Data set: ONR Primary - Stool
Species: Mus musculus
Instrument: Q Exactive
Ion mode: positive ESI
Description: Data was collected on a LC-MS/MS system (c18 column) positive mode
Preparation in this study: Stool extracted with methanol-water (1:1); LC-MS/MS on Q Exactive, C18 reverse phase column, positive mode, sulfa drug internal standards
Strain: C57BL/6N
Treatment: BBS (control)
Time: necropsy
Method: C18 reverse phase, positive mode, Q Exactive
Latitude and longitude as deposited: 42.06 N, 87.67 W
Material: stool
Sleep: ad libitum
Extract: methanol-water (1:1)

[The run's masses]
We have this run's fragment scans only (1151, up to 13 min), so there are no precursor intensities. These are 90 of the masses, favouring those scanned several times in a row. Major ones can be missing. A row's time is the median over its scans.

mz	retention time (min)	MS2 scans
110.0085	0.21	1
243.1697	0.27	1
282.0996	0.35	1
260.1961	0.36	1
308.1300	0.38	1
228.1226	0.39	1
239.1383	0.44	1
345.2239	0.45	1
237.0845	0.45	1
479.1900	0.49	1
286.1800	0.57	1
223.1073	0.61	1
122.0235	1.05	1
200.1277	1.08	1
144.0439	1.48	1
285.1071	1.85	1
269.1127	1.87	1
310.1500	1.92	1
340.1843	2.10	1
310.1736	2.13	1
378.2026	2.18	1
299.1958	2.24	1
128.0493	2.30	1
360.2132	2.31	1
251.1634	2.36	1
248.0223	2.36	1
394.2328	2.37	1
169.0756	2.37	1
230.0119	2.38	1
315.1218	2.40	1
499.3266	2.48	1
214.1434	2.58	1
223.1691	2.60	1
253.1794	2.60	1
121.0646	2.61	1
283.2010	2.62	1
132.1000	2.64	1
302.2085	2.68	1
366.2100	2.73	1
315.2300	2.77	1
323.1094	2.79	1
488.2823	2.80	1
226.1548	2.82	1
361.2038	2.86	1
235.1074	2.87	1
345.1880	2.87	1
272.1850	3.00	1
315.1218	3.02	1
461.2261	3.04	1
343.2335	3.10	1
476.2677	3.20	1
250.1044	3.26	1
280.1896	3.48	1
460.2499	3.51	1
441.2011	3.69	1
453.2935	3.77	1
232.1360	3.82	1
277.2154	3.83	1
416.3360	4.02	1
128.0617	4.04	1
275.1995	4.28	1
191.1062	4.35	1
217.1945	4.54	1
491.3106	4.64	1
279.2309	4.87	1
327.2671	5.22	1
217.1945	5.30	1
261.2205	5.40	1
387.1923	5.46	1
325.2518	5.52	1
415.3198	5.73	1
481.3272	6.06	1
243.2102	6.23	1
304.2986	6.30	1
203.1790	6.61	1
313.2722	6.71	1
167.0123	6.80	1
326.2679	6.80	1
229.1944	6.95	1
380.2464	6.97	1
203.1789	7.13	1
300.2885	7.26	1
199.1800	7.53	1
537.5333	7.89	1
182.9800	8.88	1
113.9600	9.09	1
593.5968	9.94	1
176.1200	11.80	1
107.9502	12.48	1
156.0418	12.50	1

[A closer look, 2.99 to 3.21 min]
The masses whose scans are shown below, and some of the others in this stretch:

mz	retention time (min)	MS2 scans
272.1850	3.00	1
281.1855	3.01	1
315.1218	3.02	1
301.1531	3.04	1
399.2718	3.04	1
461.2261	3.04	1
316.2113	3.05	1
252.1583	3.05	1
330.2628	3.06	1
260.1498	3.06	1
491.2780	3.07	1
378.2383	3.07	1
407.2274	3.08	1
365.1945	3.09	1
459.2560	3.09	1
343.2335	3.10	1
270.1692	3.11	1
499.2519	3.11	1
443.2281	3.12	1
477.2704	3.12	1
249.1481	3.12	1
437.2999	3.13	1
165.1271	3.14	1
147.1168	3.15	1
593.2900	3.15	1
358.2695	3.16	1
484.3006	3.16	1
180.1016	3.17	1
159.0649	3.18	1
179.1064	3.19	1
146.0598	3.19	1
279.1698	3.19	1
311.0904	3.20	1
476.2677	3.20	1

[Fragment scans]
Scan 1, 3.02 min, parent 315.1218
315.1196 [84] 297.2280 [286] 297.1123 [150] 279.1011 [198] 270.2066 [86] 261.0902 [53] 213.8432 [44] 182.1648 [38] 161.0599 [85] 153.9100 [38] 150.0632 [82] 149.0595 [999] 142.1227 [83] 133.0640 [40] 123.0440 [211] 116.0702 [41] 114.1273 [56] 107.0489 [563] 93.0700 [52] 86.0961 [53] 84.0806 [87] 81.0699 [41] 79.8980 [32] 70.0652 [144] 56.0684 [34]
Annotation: Precursor loses H2O to 297.1123, 2 H2O to 279.1011. Fragments with one fitting formula: 142.1227 C8H16NO+, 123.0440 C7H7O2+, 114.1273 C7H16N+, 107.0489 C7H7O+, 93.0700 C7H9+, 86.0961 C5H12N+, 84.0806 C5H10N+, 70.0652 C4H8N+.

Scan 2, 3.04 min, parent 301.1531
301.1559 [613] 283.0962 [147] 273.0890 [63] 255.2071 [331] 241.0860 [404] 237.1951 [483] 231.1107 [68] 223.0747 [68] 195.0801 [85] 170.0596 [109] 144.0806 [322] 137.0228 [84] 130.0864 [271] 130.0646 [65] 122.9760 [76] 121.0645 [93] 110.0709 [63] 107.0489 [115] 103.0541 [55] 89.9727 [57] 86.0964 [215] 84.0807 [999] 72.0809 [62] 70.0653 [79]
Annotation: Fragments with one fitting formula: 144.0806 C10H10N+, 130.0864 C6H12NO2+, 130.0646 C9H8N+, 121.0645 C8H9O+, 110.0709 C5H8N3+, 107.0489 C7H7O+, 103.0541 C8H7+, 86.0964 C5H12N+, 84.0807 C5H10N+, 72.0809 C4H10N+, 70.0653 C4H8N+.

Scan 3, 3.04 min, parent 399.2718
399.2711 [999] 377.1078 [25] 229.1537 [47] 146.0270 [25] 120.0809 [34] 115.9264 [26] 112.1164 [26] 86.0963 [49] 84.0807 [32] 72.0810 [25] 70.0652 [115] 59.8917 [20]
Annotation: Fragments with one fitting formula: 120.0809 C8H10N+, 86.0963 C5H12N+, 84.0807 C5H10N+, 72.0810 C4H10N+, 70.0652 C4H8N+.

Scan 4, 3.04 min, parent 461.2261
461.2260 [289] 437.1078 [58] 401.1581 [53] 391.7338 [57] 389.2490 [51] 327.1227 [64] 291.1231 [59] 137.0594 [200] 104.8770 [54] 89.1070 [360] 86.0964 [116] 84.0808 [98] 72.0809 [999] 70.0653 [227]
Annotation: Tentative composition C24H33N2O7+. This ion alone may not settle the call.
Fragment ions:
- 70.0653 C4H8N+
- 72.0809 C4H10N+
- 84.0808 C5H10N+
- 86.0964 C5H12N+
- 89.1070 C4H13N2+
- 137.0594 C8H9O2+
- 291.1231 C16H19O5+
- 327.1227 C19H19O5+
- 401.1581 C22H25O7+ loss of C2H8N2
- 461.2260 precursor

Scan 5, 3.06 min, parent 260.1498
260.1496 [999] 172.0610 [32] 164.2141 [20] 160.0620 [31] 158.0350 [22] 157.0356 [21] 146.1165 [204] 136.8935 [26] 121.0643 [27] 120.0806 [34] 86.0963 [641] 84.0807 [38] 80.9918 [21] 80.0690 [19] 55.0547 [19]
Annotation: Formula only (level 4): C13H17N5O, [M+H]+.
Fragment ions:
- 84.0807 C5H10N+
- 86.0963 C5H12N+
- 120.0806 C8H10N+
- 121.0643 C8H9O+
- 160.0620 C7H6N5+
- 172.0610 C8H6N5+ loss of C5H12O
- 260.1496 precursor

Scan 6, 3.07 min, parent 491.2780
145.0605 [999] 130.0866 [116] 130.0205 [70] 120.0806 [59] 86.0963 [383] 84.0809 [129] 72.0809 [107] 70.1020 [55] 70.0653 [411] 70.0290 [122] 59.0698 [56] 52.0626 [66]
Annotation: Fragments with one fitting formula: 145.0605 C5H9N2O3+, 130.0866 C6H12NO2+, 120.0806 C8H10N+, 86.0963 C5H12N+, 84.0809 C5H10N+, 72.0809 C4H10N+, 70.0653 C4H8N+, 70.0290 C3H4NO+.

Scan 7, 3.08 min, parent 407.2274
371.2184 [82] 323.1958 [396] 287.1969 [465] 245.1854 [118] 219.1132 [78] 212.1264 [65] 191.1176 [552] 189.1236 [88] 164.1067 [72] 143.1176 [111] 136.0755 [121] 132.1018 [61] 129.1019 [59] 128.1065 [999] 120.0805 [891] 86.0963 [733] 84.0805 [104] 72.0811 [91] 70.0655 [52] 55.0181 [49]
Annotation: C20H31N4O5+; most likely C20H30N4O5 as [M+H]+. No structure assigned.
Fragment ions:
- 55.0181 C3H3O+
- 70.0655 C4H8N+
- 72.0811 C4H10N+
- 84.0805 C5H10N+
- 86.0963 C5H12N+
- 120.0805 C8H10N+
- 128.1065 C7H14NO+
- 129.1019 C6H13N2O+
- 132.1018 C6H14NO2+
- 136.0755 C8H10NO+
- 143.1176 C7H15N2O+
- 164.1067 C10H14NO+
- 189.1236 C8H17N2O3+
- 191.1176 C11H15N2O+
- 219.1132 C12H15N2O2+
- 245.1854 C12H25N2O3+
- 287.1969 C14H27N2O4+
- 323.1958 C17H27N2O4+ loss of C3H4N2O

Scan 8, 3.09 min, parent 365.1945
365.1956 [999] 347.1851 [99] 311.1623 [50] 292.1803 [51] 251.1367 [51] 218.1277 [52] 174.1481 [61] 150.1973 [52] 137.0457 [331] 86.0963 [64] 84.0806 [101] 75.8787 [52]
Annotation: Precursor loses H2O to 347.1851, 3 H2O to 311.1623. Fragments with one fitting formula: 137.0457 C5H5N4O+, 86.0963 C5H12N+, 84.0806 C5H10N+.

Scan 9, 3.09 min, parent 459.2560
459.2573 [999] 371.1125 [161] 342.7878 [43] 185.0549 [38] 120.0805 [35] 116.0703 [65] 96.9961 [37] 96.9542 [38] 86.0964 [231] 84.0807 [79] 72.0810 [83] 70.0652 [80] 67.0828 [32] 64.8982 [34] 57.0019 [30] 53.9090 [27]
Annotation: Fragments with one fitting formula: 120.0805 C8H10N+, 116.0703 C5H10NO2+, 86.0964 C5H12N+, 84.0807 C5H10N+, 72.0810 C4H10N+, 70.0652 C4H8N+.

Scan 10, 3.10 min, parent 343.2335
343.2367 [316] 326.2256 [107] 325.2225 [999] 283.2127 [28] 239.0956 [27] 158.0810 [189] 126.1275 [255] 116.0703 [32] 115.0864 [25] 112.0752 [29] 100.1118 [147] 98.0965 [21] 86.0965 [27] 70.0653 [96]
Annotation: Precursor loses H2O to 325.2225. Tentative formulas, best first: C16H31N4O4+, score 0.88. Top candidate: [M+H]+ of C16H30N4O4. If C16H31N4O4+: peaks explained: 325.2225 C16H29N4O3+, 158.0810 C7H12NO3+, 126.1275 C8H16N+, 100.1118 C6H14N+, 70.0653 C4H8N+.

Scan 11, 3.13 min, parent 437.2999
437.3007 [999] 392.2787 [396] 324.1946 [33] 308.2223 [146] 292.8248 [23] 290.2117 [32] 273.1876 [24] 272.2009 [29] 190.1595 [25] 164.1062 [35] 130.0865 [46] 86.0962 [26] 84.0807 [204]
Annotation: Precursor loses CH3NO to 392.2787. Tentative formulas, best first: C24H41N2O5+, score 0.88. Top candidate: [M+H]+ of C24H40N2O5. If C24H41N2O5+: assigned ions: 392.2787 C23H38NO4+, 324.1946 C21H26NO2+, 308.2223 C18H30NO3+, 290.2117 C18H28NO2+, 272.2009 C18H26NO+, 190.1595 C13H20N+, 164.1062 C10H14NO+, 130.0865 C6H12NO2+, 86.0962 C5H12N+, 84.0807 C5H10N+.

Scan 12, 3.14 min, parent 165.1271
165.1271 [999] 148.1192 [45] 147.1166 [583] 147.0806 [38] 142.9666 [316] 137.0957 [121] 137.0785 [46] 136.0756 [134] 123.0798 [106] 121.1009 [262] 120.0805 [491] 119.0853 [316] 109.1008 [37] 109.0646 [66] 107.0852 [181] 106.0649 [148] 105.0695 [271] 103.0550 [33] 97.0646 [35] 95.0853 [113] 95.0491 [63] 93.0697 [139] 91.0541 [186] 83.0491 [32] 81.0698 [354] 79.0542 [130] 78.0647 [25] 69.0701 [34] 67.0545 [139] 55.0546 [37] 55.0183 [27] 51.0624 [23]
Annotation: Precursor loses H2O to 147.1166, C2H4 to 137.0957, C3H6 to 123.0798, C2H6O to 119.0853. Fragments with one fitting formula: 147.1166 C11H15+, 137.0957 C9H13O+, 121.1009 C9H13+, 120.0805 C8H10N+, 119.0853 C9H11+, 109.1008 C8H13+, 109.0646 C7H9O+, 107.0852 C8H11+, 106.0649 C7H8N+, 105.0695 C8H9+, 97.0646 C6H9O+, 95.0853 C7H11+, 95.0491 C6H7O+, 93.0697 C7H9+, 91.0541 C7H7+, 83.0491 C5H7O+, 81.0698 C6H9+, 79.0542 C6H7+, 69.0701 C5H9+, 67.0545 C5H7+, 55.0546 C4H7+.

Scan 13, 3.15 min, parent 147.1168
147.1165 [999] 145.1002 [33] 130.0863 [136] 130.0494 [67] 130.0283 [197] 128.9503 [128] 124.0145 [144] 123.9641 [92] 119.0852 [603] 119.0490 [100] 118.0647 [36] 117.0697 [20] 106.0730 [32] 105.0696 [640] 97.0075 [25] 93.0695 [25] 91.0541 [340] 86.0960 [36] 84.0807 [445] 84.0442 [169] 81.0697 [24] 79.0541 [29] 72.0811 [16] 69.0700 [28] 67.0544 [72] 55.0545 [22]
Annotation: Precursor loses C2H4 to 119.0852, C3H6 to 105.0696, C4H8 to 91.0541. Fragments with one fitting formula: 119.0852 C9H11+, 105.0696 C8H9+, 91.0541 C7H7+, 67.0544 C5H7+.

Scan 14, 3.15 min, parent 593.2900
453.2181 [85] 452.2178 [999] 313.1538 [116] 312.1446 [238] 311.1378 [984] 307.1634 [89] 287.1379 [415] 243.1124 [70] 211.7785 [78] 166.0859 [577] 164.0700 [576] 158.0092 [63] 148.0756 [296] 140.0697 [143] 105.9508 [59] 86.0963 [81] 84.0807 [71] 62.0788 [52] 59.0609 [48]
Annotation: Fragments with one fitting formula: 86.0963 C5H12N+, 84.0807 C5H10N+.

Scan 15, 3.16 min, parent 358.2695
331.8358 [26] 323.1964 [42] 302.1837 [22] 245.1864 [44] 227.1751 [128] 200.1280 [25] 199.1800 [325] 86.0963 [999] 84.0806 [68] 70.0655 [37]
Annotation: C18H36N3O4+; most likely C18H35N3O4 as [M+H]+. No structure assigned.
Ranked candidates for C18H35N3O4 [M+H]+:
- Leu-leu-leu, CC(C)CC(N)C(=O)NC(CC(C)C)C(=O)NC(CC(C)C)C(=O)O, p=15%
- Ile-Ile-Ile, CCC(C)C(N)C(=O)NC(C(=O)NC(C(=O)O)C(C)CC)C(C)CC, p=4%
- none of these, p=81%
Fragment ions:
- 84.0806 C5H10N+
- 86.0963 C5H12N+
- 199.1800 C11H23N2O+
- 227.1751 C12H23N2O2+
- 245.1864 C12H25N2O3+

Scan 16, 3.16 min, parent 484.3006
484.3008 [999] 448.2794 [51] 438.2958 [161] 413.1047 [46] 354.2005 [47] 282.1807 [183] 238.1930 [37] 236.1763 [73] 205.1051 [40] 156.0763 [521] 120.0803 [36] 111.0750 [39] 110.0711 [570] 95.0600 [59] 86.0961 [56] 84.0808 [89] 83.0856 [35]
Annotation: Tentative composition C24H42N3O7+.
Fragment ions:
- 83.0856 C6H11+
- 84.0808 C5H10N+
- 86.0961 C5H12N+
- 95.0600 C5H7N2+
- 110.0711 C5H8N3+
- 120.0803 C8H10N+
- 156.0763 C6H10N3O2+
- 282.1807 C14H24N3O3+
- 354.2005 C17H28N3O5+
- 438.2958 C23H40N3O5+ loss of CH2O2
- 448.2794 C24H38N3O5+ loss of 2 H2O
- 484.3008 precursor

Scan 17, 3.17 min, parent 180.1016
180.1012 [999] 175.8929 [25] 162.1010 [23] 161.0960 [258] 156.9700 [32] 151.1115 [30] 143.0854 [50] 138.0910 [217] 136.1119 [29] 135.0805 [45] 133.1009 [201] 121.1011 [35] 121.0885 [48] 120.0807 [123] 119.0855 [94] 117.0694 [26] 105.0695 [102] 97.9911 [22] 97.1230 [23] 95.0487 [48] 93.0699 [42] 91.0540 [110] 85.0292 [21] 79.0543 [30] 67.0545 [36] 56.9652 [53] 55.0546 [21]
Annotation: Composition C10H14NO2+; not identified further.
Fragment ions:
- 55.0546 C4H7+
- 67.0545 C5H7+
- 79.0543 C6H7+
- 85.0292 C4H5O2+ loss of C6H9N
- 91.0540 C7H7+ loss of C3H7NO2
- 93.0699 C7H9+ loss of C3H5NO2
- 95.0487 C6H7O+ loss of C4H7NO
- 105.0695 C8H9+ loss of C2H5NO2
- 117.0694 C9H9+ loss of CH5NO2
- 119.0855 C9H11+ loss of CH3NO2
- 120.0807 C8H10N+ loss of C2H4O2
- 121.0885 C8H11N+•
- 121.1011 C9H13+ loss of CHNO2
- 135.0805 C9H11O+ loss of CH3NO
- 136.1119 C9H14N+ loss of CO2
- 138.0910 C8H12NO+ loss of C2H2O
- 180.1012 precursor

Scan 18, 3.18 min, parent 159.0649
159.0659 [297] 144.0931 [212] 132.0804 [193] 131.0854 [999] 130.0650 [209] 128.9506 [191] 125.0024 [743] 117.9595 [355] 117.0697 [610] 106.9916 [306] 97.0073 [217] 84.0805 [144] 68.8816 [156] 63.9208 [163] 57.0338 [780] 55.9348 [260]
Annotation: Fragments with one fitting formula: 57.0338 C3H5O+.

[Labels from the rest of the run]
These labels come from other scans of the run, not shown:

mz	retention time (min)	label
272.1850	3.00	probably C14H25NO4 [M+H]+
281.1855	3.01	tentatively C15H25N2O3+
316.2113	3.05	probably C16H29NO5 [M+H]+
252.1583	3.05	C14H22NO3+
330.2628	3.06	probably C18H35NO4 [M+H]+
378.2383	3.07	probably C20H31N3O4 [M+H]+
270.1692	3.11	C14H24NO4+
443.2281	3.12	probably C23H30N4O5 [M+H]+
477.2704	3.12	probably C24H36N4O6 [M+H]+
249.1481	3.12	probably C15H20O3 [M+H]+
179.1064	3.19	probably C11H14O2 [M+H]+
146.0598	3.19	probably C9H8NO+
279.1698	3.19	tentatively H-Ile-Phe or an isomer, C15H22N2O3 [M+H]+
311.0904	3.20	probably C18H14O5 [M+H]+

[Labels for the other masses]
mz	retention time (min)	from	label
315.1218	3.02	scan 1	unknown
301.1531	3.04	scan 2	unknown
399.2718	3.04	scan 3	unknown
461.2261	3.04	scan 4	tentatively C24H33N2O7+
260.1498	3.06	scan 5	probably C13H17N5O [M+H]+
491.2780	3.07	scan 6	unknown
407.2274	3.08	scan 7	probably C20H30N4O5 [M+H]+
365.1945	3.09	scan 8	unknown
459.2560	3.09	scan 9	unknown
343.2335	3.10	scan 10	unknown
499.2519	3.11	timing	probably [M+Na]+ of the molecule that gives 477.2704 (C24H36N4O6)
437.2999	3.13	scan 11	unknown
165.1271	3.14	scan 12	unknown
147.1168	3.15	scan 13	unknown
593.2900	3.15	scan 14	unknown
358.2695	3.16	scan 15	probably C18H35N3O4 [M+H]+
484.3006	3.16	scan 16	tentatively C24H42N3O7+
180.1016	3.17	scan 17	C10H14NO2+
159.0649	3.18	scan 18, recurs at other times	unknown (perhaps background, or a peak's tail)
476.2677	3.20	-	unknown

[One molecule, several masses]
- At 3.12 min, 2 masses probably come from one molecule, C24H36N4O6: 477.2704 [M+H]+ and 499.2519 [M+Na]+.